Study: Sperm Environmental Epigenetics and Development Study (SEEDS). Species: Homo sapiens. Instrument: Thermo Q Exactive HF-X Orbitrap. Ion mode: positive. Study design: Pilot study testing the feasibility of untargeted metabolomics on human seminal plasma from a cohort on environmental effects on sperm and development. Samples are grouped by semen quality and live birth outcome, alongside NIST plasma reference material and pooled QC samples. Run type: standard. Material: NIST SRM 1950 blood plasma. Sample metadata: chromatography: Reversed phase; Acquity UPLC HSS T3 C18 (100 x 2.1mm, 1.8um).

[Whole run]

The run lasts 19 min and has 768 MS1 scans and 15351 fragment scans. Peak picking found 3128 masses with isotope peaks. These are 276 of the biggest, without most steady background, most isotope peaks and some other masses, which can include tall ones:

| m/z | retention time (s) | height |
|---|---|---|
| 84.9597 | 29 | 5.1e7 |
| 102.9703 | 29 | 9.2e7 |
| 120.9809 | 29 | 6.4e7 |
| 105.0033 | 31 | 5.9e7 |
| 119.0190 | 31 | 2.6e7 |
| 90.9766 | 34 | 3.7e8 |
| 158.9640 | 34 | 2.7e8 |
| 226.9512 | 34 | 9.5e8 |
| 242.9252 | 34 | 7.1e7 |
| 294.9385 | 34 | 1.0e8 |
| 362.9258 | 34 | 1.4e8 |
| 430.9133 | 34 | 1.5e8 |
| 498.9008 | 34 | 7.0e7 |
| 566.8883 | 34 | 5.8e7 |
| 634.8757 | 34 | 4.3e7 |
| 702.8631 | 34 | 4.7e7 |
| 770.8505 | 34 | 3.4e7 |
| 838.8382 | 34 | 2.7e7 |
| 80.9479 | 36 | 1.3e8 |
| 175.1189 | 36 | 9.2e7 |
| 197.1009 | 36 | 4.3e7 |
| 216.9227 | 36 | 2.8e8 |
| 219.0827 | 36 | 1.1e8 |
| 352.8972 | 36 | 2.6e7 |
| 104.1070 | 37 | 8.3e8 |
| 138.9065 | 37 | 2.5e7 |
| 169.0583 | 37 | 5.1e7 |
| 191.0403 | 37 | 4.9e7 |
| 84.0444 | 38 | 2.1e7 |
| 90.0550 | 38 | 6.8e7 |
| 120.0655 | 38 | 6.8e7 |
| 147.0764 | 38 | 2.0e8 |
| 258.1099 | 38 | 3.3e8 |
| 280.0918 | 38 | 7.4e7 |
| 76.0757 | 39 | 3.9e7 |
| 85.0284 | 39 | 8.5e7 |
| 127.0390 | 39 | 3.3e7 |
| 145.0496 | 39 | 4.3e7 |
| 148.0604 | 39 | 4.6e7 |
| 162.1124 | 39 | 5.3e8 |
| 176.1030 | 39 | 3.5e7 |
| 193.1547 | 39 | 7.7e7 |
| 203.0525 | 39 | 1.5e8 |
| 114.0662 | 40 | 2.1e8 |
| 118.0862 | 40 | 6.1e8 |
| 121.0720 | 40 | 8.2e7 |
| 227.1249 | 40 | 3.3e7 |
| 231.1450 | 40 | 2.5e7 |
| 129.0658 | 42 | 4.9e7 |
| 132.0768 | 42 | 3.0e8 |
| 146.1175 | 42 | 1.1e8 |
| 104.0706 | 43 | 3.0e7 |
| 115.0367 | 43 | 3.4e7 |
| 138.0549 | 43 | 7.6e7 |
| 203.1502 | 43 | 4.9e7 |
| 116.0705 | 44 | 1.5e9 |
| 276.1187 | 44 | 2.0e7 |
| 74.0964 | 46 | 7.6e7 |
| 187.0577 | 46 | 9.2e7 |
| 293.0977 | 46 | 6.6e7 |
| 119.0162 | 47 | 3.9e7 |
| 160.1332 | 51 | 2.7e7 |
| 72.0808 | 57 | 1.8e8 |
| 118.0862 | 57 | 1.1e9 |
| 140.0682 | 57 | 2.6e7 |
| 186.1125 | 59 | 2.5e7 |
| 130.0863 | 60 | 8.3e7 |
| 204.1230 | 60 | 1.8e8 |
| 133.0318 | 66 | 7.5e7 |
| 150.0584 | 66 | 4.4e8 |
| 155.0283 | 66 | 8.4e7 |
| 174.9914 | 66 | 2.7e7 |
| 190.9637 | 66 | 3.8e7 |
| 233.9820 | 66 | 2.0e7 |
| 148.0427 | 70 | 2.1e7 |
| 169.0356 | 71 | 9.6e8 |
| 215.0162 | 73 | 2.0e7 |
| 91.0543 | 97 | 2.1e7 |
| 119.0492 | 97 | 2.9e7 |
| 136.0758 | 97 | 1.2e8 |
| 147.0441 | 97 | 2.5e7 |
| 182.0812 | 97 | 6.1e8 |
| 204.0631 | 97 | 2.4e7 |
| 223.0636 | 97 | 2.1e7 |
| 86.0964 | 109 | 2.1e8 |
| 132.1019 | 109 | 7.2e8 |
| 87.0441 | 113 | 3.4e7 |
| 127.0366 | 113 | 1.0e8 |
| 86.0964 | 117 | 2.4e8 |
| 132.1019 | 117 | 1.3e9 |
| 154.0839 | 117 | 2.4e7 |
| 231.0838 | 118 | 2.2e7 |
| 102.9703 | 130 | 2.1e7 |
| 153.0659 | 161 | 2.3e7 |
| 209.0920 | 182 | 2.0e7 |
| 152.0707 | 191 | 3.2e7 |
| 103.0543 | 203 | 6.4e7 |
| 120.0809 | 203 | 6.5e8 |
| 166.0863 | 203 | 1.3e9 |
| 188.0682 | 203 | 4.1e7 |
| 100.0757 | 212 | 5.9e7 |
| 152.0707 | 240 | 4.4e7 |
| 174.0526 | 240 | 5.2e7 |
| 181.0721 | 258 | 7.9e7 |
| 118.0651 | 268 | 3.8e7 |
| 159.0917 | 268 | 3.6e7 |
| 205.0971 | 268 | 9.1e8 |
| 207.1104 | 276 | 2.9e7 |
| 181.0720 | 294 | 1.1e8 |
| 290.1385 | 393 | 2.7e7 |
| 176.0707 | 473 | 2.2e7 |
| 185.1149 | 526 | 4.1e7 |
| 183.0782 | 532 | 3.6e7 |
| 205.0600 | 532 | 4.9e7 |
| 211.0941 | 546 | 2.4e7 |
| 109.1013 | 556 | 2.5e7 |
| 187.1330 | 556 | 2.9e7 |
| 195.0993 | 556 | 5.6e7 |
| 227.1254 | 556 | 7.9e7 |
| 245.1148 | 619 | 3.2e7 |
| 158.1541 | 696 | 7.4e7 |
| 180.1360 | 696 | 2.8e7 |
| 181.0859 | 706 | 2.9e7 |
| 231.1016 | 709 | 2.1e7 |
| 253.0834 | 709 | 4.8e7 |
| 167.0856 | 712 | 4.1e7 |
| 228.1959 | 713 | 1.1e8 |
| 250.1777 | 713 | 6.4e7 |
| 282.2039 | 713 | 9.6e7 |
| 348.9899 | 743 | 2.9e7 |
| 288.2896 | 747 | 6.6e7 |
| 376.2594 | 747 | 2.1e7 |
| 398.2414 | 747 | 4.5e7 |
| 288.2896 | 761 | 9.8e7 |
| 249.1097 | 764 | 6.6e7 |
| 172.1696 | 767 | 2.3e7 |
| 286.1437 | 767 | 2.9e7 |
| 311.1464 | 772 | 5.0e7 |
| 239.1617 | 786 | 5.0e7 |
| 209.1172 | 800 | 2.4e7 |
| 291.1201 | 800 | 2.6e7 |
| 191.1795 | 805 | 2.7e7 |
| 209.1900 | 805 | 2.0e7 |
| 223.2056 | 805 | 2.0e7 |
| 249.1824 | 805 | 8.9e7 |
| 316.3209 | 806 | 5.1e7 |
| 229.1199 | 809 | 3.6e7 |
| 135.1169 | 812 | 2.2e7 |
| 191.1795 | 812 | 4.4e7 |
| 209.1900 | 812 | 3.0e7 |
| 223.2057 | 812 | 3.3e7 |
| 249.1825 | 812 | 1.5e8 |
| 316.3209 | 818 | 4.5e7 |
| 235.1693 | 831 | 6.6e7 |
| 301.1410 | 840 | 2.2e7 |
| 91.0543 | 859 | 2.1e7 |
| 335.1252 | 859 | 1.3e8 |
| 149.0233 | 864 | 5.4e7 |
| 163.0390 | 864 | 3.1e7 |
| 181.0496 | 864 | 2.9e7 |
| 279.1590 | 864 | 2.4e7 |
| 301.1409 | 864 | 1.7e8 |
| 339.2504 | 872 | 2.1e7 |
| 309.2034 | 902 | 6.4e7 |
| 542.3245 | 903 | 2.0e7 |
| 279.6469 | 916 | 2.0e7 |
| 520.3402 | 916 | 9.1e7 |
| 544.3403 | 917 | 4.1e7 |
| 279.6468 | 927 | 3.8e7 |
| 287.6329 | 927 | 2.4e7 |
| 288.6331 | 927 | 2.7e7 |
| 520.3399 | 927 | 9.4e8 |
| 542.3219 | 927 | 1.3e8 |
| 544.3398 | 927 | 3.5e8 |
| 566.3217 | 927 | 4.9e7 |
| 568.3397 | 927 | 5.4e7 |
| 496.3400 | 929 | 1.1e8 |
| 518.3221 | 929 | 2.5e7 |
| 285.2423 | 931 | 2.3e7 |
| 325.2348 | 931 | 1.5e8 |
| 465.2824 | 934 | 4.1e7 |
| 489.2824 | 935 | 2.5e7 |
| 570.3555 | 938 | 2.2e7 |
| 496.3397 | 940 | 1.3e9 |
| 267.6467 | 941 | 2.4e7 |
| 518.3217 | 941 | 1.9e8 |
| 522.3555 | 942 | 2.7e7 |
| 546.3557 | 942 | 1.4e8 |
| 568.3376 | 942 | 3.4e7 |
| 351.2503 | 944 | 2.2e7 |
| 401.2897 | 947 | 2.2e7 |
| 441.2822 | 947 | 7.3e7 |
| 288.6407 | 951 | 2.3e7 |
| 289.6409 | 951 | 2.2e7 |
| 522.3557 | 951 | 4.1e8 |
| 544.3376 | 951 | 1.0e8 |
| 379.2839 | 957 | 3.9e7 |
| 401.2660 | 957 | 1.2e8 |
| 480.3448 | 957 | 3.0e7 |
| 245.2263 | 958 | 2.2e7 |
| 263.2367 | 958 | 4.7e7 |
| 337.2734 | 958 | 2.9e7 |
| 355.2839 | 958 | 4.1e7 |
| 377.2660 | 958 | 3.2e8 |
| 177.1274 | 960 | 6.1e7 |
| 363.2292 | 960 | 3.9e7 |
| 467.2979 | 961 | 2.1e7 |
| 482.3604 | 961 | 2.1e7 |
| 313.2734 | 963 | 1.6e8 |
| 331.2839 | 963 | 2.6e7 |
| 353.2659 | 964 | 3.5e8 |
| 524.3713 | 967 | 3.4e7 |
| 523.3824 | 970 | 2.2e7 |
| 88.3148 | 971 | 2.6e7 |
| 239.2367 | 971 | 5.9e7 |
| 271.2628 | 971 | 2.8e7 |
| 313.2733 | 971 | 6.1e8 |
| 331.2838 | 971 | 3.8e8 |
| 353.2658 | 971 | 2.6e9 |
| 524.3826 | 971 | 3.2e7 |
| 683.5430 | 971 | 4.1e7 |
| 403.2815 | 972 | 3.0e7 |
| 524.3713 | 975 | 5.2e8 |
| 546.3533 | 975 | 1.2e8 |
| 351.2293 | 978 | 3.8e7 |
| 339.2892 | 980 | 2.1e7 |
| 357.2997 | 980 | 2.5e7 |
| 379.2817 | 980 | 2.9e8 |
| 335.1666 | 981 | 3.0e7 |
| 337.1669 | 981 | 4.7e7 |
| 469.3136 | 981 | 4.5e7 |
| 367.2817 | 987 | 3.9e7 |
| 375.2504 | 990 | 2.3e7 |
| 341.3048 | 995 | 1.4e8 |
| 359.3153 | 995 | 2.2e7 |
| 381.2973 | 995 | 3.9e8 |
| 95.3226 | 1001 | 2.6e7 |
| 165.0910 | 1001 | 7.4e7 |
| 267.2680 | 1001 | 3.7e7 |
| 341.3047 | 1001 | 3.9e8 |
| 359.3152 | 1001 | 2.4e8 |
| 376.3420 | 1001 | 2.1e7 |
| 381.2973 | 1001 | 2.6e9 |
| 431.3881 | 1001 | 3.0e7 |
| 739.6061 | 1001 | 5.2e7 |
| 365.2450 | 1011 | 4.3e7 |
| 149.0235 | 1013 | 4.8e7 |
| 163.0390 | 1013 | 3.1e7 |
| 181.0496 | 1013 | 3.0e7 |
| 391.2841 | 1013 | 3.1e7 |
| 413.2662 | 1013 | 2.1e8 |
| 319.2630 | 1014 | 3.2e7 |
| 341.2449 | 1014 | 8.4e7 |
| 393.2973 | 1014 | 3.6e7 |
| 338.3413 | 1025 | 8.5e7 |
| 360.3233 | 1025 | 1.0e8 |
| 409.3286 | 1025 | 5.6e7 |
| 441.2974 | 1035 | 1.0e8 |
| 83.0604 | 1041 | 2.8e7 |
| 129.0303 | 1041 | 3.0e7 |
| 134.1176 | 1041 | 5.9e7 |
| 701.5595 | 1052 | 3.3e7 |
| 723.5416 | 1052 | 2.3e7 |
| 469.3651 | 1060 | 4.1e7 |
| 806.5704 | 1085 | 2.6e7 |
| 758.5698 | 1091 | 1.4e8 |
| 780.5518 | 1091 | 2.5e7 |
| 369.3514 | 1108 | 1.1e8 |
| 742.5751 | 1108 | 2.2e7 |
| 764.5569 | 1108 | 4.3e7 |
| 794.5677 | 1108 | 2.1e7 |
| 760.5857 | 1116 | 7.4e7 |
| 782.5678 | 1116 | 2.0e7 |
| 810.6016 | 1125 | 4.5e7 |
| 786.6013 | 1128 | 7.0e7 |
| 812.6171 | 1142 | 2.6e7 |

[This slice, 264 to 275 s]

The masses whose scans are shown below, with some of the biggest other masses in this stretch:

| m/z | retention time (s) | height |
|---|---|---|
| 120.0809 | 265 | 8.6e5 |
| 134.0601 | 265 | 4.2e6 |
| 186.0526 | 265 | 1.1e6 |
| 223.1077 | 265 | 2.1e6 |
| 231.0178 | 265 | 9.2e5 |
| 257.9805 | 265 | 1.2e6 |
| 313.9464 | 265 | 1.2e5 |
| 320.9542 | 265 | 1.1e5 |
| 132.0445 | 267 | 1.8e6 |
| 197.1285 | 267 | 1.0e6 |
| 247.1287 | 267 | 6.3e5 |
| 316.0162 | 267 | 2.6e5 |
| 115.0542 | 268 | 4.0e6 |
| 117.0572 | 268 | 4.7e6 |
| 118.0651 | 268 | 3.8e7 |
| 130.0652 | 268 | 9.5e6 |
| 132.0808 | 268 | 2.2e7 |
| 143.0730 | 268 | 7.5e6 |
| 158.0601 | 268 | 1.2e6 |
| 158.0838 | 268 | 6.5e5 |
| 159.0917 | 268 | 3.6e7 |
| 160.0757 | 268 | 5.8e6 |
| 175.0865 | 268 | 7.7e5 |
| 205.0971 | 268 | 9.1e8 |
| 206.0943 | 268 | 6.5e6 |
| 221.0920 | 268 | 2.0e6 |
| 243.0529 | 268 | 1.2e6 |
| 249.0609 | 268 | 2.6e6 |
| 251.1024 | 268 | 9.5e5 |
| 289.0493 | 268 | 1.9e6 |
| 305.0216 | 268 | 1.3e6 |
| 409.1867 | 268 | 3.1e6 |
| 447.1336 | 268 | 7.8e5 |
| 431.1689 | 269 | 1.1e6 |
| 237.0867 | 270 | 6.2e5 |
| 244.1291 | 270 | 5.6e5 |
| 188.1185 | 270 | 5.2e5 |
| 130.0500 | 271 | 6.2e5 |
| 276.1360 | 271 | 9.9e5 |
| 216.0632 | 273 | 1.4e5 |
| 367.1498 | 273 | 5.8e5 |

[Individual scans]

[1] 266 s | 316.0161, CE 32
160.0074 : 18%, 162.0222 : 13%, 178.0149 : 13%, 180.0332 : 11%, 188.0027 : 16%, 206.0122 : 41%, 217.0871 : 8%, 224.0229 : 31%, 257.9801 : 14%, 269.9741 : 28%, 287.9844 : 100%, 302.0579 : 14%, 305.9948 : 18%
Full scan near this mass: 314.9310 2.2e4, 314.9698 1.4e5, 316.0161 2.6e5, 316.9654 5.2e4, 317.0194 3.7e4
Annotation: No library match. No formula scored well. Losses from the precursor: C2H4 to 287.9844, C2H6O to 269.9741.

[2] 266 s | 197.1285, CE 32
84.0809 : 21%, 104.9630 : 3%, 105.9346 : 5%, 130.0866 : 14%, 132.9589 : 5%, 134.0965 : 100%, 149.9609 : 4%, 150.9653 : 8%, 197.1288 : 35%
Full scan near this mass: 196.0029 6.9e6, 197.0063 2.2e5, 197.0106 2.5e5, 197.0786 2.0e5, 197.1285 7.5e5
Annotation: C10H17N2O2+; most likely C10H16N2O2 as [M+H]+. No structure assigned. A better scan would help confirm this. Confidence 0.92. The spectrum may be mixed.
Assigned peaks: 84.0809 C5H10N+; 130.0866 C6H12NO2+ loss of C4H5N; 134.0965 C9H12N+ loss of CH5NO2; 197.1288 precursor
Chance of each structure for C10H16N2O2 [M+H]+: alpha-Amino-1H-pyrrole-1-hexanoic acid, NC(CCCCn1cccc1)C(=O)O, p=0.48; 2-amino-6-(1H-pyrrol-2-yl)hexanoic acid, NC(CCCCc1ccc[nH]1)C(=O)O, p=0.03; other, p=0.49

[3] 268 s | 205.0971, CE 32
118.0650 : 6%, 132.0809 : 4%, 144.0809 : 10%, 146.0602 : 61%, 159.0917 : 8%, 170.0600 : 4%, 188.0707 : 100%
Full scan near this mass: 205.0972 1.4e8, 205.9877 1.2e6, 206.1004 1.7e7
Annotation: Tryptophan, C11H12N2O2, [M+H]+, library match (level 2). SMILES NC(Cc1c[nH]c2ccccc12)C(=O)O Ambiguous: O=C(O)CNCc1c[nH]c2ccccc12 fits too.
Assigned peaks: 118.0650 C8H8N+ loss of C3H5NO2; 132.0809 C9H10N+ loss of C2H3NO2; 144.0809 C10H10N+ loss of CH3NO2; 146.0602 C9H8NO+ loss of C2H5NO; 159.0917 C10H11N2+ loss of CH2O2; 170.0600 C11H8NO+ loss of H2O + NH3; 188.0707 C11H10NO2+ loss of NH3

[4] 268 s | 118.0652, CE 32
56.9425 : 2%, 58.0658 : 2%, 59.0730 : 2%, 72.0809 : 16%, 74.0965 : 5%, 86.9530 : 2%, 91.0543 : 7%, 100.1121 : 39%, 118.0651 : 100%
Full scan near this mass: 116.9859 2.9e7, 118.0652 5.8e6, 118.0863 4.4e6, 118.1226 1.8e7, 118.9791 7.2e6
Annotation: The ion is C8H8N+. The spectrum may be mixed.

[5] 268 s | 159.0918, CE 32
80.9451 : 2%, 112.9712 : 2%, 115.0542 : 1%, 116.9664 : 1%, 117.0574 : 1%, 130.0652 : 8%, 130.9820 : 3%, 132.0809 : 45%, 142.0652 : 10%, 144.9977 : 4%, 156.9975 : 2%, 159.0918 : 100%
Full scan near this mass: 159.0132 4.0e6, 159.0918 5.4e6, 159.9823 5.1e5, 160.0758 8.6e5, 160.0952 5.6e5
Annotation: C10H11N2+; most likely C10H10N2 as [M+H]+. No structure assigned. Confidence 0.79.
Assigned peaks: 130.0652 C9H8N+ loss of CH3N; 132.0809 C9H10N+ loss of HCN; 142.0652 C10H8N+ loss of NH3; 159.0918 precursor
Chance of each structure for C10H10N2 [M+H]+: 1,2,3,4-tetrahydropyrrolo[2,3-b]indole, c1ccc2c3c([nH]c2c1)NCC3, p=0.15; other, p=0.85

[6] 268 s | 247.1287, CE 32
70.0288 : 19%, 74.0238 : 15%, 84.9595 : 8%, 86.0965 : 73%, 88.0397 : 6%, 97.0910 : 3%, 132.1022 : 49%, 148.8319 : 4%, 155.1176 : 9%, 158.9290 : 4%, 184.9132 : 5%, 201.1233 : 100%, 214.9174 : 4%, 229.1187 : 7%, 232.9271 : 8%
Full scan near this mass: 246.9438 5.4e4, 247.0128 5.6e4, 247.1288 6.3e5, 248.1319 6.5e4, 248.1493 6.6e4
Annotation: C10H19N2O5+; most likely C10H18N2O5 as [M+H]+. No structure assigned. Confidence 0.98.
Assigned peaks: 70.0288 C3H4NO+; 74.0238 C2H4NO2+; 86.0965 C5H12N+; 88.0397 C3H6NO2+; 132.1022 C6H14NO2+; 155.1176 C8H15N2O+ loss of C2H4O4; 201.1233 C9H17N2O3+ loss of CH2O2; 229.1187 C10H17N2O4+ loss of H2O
Chance of each structure for C10H18N2O5 [M+H]+: beta-Aspartylleucine, CC(C)CC(NC(=O)CC(N)C(=O)O)C(=O)O, p=0.43; Asp-Ile, CCC(C)C(NC(=O)C(N)CC(=O)O)C(=O)O, p=0.03; other, p=0.54

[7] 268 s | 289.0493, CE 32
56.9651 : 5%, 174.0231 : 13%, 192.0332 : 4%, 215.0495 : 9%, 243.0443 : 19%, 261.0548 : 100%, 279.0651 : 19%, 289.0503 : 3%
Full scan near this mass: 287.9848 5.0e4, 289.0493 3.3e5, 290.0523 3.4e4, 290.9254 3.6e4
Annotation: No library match. Formula candidates: C10H13N2O6S+ 0.33. Losses from the precursor: CO to 261.0548, CH2O2 to 243.0443.

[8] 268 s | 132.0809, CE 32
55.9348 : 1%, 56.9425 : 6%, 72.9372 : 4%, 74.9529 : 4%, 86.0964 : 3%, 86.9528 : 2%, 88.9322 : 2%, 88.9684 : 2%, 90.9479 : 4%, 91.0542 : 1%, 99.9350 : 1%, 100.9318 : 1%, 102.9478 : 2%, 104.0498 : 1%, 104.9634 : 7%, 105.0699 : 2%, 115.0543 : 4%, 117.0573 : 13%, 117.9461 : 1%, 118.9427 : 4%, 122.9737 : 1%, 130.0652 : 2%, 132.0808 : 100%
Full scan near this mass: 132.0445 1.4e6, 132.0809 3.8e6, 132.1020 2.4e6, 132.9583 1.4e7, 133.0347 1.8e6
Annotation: The ion is C9H10N+. The spectrum may be mixed.

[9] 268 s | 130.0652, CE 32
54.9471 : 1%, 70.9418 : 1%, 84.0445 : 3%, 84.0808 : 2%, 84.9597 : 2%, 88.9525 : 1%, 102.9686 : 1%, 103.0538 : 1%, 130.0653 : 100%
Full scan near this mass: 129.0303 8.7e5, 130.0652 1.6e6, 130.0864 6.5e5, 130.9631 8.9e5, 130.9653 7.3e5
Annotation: The ion is C9H8N+. May be an in-source fragment.

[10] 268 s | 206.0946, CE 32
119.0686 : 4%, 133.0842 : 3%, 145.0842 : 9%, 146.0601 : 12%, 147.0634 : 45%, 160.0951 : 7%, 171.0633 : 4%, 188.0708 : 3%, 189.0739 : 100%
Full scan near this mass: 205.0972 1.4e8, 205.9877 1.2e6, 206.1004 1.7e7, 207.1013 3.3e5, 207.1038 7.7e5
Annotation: Ion formula probably C7H14N3O4+. What was isolated is the M+2 isotope of that ion. Confidence 0.51. The spectrum may be mixed.

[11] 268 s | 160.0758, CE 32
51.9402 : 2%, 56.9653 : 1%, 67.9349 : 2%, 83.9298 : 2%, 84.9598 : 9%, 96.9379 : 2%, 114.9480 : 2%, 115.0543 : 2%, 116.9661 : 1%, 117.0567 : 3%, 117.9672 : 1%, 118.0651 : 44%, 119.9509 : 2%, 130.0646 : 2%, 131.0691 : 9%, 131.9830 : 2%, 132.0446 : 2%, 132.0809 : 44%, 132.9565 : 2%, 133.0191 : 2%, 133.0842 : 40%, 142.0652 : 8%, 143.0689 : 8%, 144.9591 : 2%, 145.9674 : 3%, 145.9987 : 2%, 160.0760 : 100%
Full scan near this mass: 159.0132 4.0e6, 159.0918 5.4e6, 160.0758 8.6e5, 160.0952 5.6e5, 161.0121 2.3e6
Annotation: Ion formula probably C10H10NO+. Another ion of the same compound would help confirm this. Confidence 0.89. The spectrum may be mixed.
Assigned peaks: 115.0543 C9H7+ loss of CH3NO; 118.0651 C8H8N+ loss of C2H2O; 130.0646 C9H8N+ loss of CH2O; 132.0446 C8H6NO+ loss of C2H4; 132.0809 C9H10N+ loss of CO; 142.0652 C10H8N+ loss of H2O; 160.0760 precursor

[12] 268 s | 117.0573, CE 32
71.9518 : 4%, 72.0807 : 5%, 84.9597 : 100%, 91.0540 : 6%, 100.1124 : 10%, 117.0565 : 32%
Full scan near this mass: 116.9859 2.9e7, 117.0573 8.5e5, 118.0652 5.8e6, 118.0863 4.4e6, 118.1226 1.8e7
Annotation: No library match. No formula scored well. The spectrum may be mixed.

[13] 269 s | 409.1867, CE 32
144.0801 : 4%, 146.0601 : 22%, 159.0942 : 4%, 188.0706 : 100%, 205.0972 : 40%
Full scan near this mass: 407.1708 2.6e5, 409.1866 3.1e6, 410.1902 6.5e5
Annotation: Appears at about the same time as scan 3, and together they fit one molecule, C11H12N2O2, as [M+H]+ there and [2M+H]+ here. That would make the ion C22H25N4O4+.
Assigned peaks: 146.0601 C9H8NO+; 188.0706 C11H10NO2+; 205.0972 C11H13N2O2+

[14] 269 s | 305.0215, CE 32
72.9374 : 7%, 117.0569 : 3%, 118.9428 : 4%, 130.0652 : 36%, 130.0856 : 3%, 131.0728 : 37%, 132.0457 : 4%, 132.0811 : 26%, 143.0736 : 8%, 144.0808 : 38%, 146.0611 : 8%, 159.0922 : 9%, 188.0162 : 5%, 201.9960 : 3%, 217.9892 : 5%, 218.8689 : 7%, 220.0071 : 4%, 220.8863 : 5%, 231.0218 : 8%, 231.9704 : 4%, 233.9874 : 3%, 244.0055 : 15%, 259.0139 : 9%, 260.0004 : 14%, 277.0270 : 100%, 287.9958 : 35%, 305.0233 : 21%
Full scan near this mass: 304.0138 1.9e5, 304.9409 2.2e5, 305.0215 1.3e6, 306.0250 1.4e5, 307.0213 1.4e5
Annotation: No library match. No formula scored well. Losses from the precursor: NH3 to 287.9958, CO to 277.0270, CH3NO to 260.0004. Small ions: 130.0652 C9H8N+. Often a marker: 130.0652 (indole methylene); isomers are possible.

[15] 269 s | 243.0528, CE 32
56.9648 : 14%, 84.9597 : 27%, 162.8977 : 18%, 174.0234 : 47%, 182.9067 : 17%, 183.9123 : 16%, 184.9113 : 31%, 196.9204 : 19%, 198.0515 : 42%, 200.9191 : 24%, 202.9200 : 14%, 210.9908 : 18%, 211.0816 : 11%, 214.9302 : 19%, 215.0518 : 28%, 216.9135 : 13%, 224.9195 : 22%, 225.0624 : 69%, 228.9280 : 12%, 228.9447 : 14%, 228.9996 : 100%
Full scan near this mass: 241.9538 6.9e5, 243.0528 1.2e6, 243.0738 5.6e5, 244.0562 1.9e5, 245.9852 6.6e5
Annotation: Comes out with scan 3, and together they fit one molecule, C11H12N2O2, as [M+H]+ there and [M+K]+ here. So this ion is probably C11H12KN2O2+.

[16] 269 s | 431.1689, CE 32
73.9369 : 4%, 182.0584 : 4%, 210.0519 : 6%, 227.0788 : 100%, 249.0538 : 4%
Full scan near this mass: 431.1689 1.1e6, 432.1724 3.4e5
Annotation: The ion is C22H24N4NaO4+. Confidence 0.98.
Assigned peaks: 182.0584 C10H9NNaO+; 227.0788 C11H12N2NaO2+

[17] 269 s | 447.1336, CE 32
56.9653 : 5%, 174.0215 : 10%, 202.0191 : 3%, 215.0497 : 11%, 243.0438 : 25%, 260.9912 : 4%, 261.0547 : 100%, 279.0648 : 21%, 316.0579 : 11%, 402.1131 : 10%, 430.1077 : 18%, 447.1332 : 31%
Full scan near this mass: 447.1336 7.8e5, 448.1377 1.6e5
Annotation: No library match. No formula scored well. Losses from the precursor: NH3 to 430.1077, CH3NO to 402.1131.

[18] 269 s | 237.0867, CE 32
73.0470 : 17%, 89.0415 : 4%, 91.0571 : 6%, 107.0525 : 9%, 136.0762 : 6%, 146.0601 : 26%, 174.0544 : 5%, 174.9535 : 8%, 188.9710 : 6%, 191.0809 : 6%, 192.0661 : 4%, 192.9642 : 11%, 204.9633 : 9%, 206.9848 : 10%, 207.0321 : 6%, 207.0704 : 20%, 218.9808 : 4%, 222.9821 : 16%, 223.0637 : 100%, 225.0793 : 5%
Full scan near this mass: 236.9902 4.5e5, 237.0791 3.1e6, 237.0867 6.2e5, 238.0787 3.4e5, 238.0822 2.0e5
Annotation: Reads as siloxane background ion. Confidence 0.95. The spectrum may be mixed.

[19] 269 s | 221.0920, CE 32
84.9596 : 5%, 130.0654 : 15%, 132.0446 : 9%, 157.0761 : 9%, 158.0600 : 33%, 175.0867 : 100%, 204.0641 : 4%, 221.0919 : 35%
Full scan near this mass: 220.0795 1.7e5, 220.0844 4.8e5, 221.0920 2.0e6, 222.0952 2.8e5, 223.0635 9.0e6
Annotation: C11H13N2O3+; most likely C11H12N2O3 as [M+H]+. No structure assigned. Confidence 0.96. Class: Indoles and derivatives.
Assigned peaks: 130.0654 C9H8N+ loss of C2H5NO3; 132.0446 C8H6NO+ loss of C3H7NO2; 157.0761 C10H9N2+ loss of CH2O2 + H2O; 158.0600 C10H8NO+ loss of CH5NO2; 175.0867 C10H11N2O+ loss of CH2O2; 221.0919 precursor
Chance of each structure for C11H12N2O3 [M+H]+: Oxindolylalanine, NC(CC1C(=O)Nc2ccccc21)C(=O)O, p=0.38; O=C(O)C1CC2c3ccccc3NOC2N1, p=0.04; 2-(3-amino-2-oxo-3,4-dihydro-1H-quinolin-4-yl)acetic acid, NC1C(=O)Nc2ccccc2C1CC(=O)O, p=0.04; O=C(O)C1CC2(O)c3ccccc3NC2N1, p=0.03; other, p=0.51

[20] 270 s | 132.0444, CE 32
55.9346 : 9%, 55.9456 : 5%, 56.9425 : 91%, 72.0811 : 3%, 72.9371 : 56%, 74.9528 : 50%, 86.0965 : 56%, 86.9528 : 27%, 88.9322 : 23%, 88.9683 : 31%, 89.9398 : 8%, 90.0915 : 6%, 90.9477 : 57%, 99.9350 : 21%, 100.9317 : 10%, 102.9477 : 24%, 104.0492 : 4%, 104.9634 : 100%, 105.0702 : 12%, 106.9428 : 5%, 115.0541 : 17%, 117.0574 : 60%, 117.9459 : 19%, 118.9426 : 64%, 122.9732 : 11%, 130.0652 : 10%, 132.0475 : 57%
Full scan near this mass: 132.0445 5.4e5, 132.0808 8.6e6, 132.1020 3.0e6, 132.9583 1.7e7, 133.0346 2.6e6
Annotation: Ion formula probably C8H6NO+. May be an in-source fragment. The spectrum may be mixed.

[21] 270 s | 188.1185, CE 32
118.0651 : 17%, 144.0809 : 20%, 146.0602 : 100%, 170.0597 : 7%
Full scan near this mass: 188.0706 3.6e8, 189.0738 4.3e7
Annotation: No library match. No formula scored well. Small ions: 144.0809 C10H10N+, 118.0651 C8H8N+. The spectrum may be mixed.

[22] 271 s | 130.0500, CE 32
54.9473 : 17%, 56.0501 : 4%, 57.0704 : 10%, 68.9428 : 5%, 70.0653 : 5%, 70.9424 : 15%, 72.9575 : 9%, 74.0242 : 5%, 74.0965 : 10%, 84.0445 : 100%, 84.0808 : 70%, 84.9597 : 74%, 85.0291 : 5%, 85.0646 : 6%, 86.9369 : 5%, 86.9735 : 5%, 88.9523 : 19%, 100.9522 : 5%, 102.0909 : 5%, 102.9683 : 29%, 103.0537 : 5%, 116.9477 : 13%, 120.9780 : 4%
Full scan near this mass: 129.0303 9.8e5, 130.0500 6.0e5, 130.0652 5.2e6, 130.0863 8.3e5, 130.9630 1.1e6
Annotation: Likely glutamic acid, NC(CCC(=O)O)C(=O)O (C5H9NO4, [M+H-H2O]+). The spectrum may be mixed.

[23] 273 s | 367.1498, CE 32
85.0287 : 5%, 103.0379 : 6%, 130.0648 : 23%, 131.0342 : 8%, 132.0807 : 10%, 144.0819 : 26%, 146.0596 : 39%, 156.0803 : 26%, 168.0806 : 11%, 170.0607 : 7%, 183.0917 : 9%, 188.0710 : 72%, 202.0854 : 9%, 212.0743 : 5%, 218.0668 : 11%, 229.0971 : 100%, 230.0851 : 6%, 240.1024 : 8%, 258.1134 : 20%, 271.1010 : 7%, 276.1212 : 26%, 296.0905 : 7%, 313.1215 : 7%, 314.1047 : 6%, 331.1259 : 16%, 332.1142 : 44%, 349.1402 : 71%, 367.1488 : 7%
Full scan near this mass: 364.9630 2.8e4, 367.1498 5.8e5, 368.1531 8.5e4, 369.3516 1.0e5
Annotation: [M+H]+ of C17H22N2O7. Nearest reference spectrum 1-beta-D-Glucopyranosyl-L-tryptophan, NC(Cc1cn(C2OC(CO)C(O)C(O)C2O)c2ccccc12)C(=O)O; the fit is partial, so an isomer is as likely.
Assigned peaks: 85.0287 C4H5O2+; 130.0648 C9H8N+; 132.0807 C9H10N+; 146.0596 C9H8NO+; 156.0803 C11H10N+; 168.0806 C12H10N+; 170.0607 C11H8NO+; 183.0917 C12H11N2+; 188.0710 C11H10NO2+; 218.0668 C8H12NO6+; 229.0971 C13H13N2O2+; 240.1024 C15H14NO2+; 258.1134 C15H16NO3+; 332.1142 C17H18NO6+ loss of H2O + NH3; 367.1488 precursor

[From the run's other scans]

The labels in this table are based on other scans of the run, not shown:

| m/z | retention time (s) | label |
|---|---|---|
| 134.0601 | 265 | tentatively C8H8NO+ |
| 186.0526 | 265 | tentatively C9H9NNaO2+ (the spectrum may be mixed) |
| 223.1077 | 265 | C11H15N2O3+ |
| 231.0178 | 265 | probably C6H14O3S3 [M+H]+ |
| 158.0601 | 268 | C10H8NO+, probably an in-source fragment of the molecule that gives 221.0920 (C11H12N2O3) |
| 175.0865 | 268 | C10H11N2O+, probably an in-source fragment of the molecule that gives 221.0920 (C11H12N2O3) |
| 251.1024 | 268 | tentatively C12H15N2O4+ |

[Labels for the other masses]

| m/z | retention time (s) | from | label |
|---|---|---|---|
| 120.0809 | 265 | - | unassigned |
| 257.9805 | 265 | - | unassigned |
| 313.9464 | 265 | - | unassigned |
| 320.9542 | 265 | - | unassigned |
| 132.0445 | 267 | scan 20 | tentatively C8H6NO+ (the spectrum may be mixed) |
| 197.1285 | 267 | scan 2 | probably C10H16N2O2 [M+H]+ (the spectrum may be mixed) |
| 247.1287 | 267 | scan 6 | probably C10H18N2O5 [M+H]+ |
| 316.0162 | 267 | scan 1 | unassigned |
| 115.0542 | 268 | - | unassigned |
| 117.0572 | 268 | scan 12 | unassigned |
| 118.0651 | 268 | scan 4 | probably C8H8N+ (the spectrum may be mixed) |
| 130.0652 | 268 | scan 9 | probably C9H8N+ |
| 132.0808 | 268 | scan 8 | probably C9H10N+ (the spectrum may be mixed) |
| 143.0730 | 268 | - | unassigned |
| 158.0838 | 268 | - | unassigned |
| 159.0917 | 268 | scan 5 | probably C10H10N2 [M+H]+ |
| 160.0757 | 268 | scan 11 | tentatively C10H10NO+ (the spectrum may be mixed) |
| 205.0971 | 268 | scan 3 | putatively Tryptophan or an isomer, C11H12N2O2 [M+H]+ |
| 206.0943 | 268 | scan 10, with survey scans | probably an isotope peak of 205.0971 |
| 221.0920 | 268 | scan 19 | probably C11H12N2O3 [M+H]+ |
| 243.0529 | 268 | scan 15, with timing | probably [M+K]+ of the molecule that gives 205.0971 (putatively Tryptophan or an isomer) |
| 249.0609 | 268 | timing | probably [M+2Na-H]+ of the molecule that gives 205.0971 (putatively Tryptophan or an isomer) |
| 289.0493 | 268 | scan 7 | unassigned |
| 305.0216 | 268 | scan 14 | unassigned |
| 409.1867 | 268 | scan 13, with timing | probably [2M+H]+ of the molecule that gives 205.0971 (putatively Tryptophan or an isomer) |
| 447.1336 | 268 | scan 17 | unassigned |
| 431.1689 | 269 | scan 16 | C22H24N4NaO4+ |
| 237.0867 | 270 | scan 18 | probably a siloxane background ion |
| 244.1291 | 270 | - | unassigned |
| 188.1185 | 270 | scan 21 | unassigned |
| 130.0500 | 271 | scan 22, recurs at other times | likely glutamic acid, C5H9NO4 [M+H-H2O]+ (the spectrum may be mixed) (perhaps background, or a peak's tail) |
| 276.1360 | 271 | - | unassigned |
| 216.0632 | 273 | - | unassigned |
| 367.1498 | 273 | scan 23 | tentatively 1-beta-D-Glucopyranosyl-L-tryptophan or an isomer, C17H22N2O7 [M+H]+ |

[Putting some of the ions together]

- At 268 s, 4 masses probably come from one molecule, putatively Tryptophan or an isomer (C11H12N2O2): 205.0971 [M+H]+, 243.0529 [M+K]+, 249.0609 [M+2Na-H]+ and 409.1867 [2M+H]+.
- At 268 s, 3 masses probably come from one molecule, C11H12N2O3: 221.0920 [M+H]+, 158.0601 fragment and 175.0865 fragment.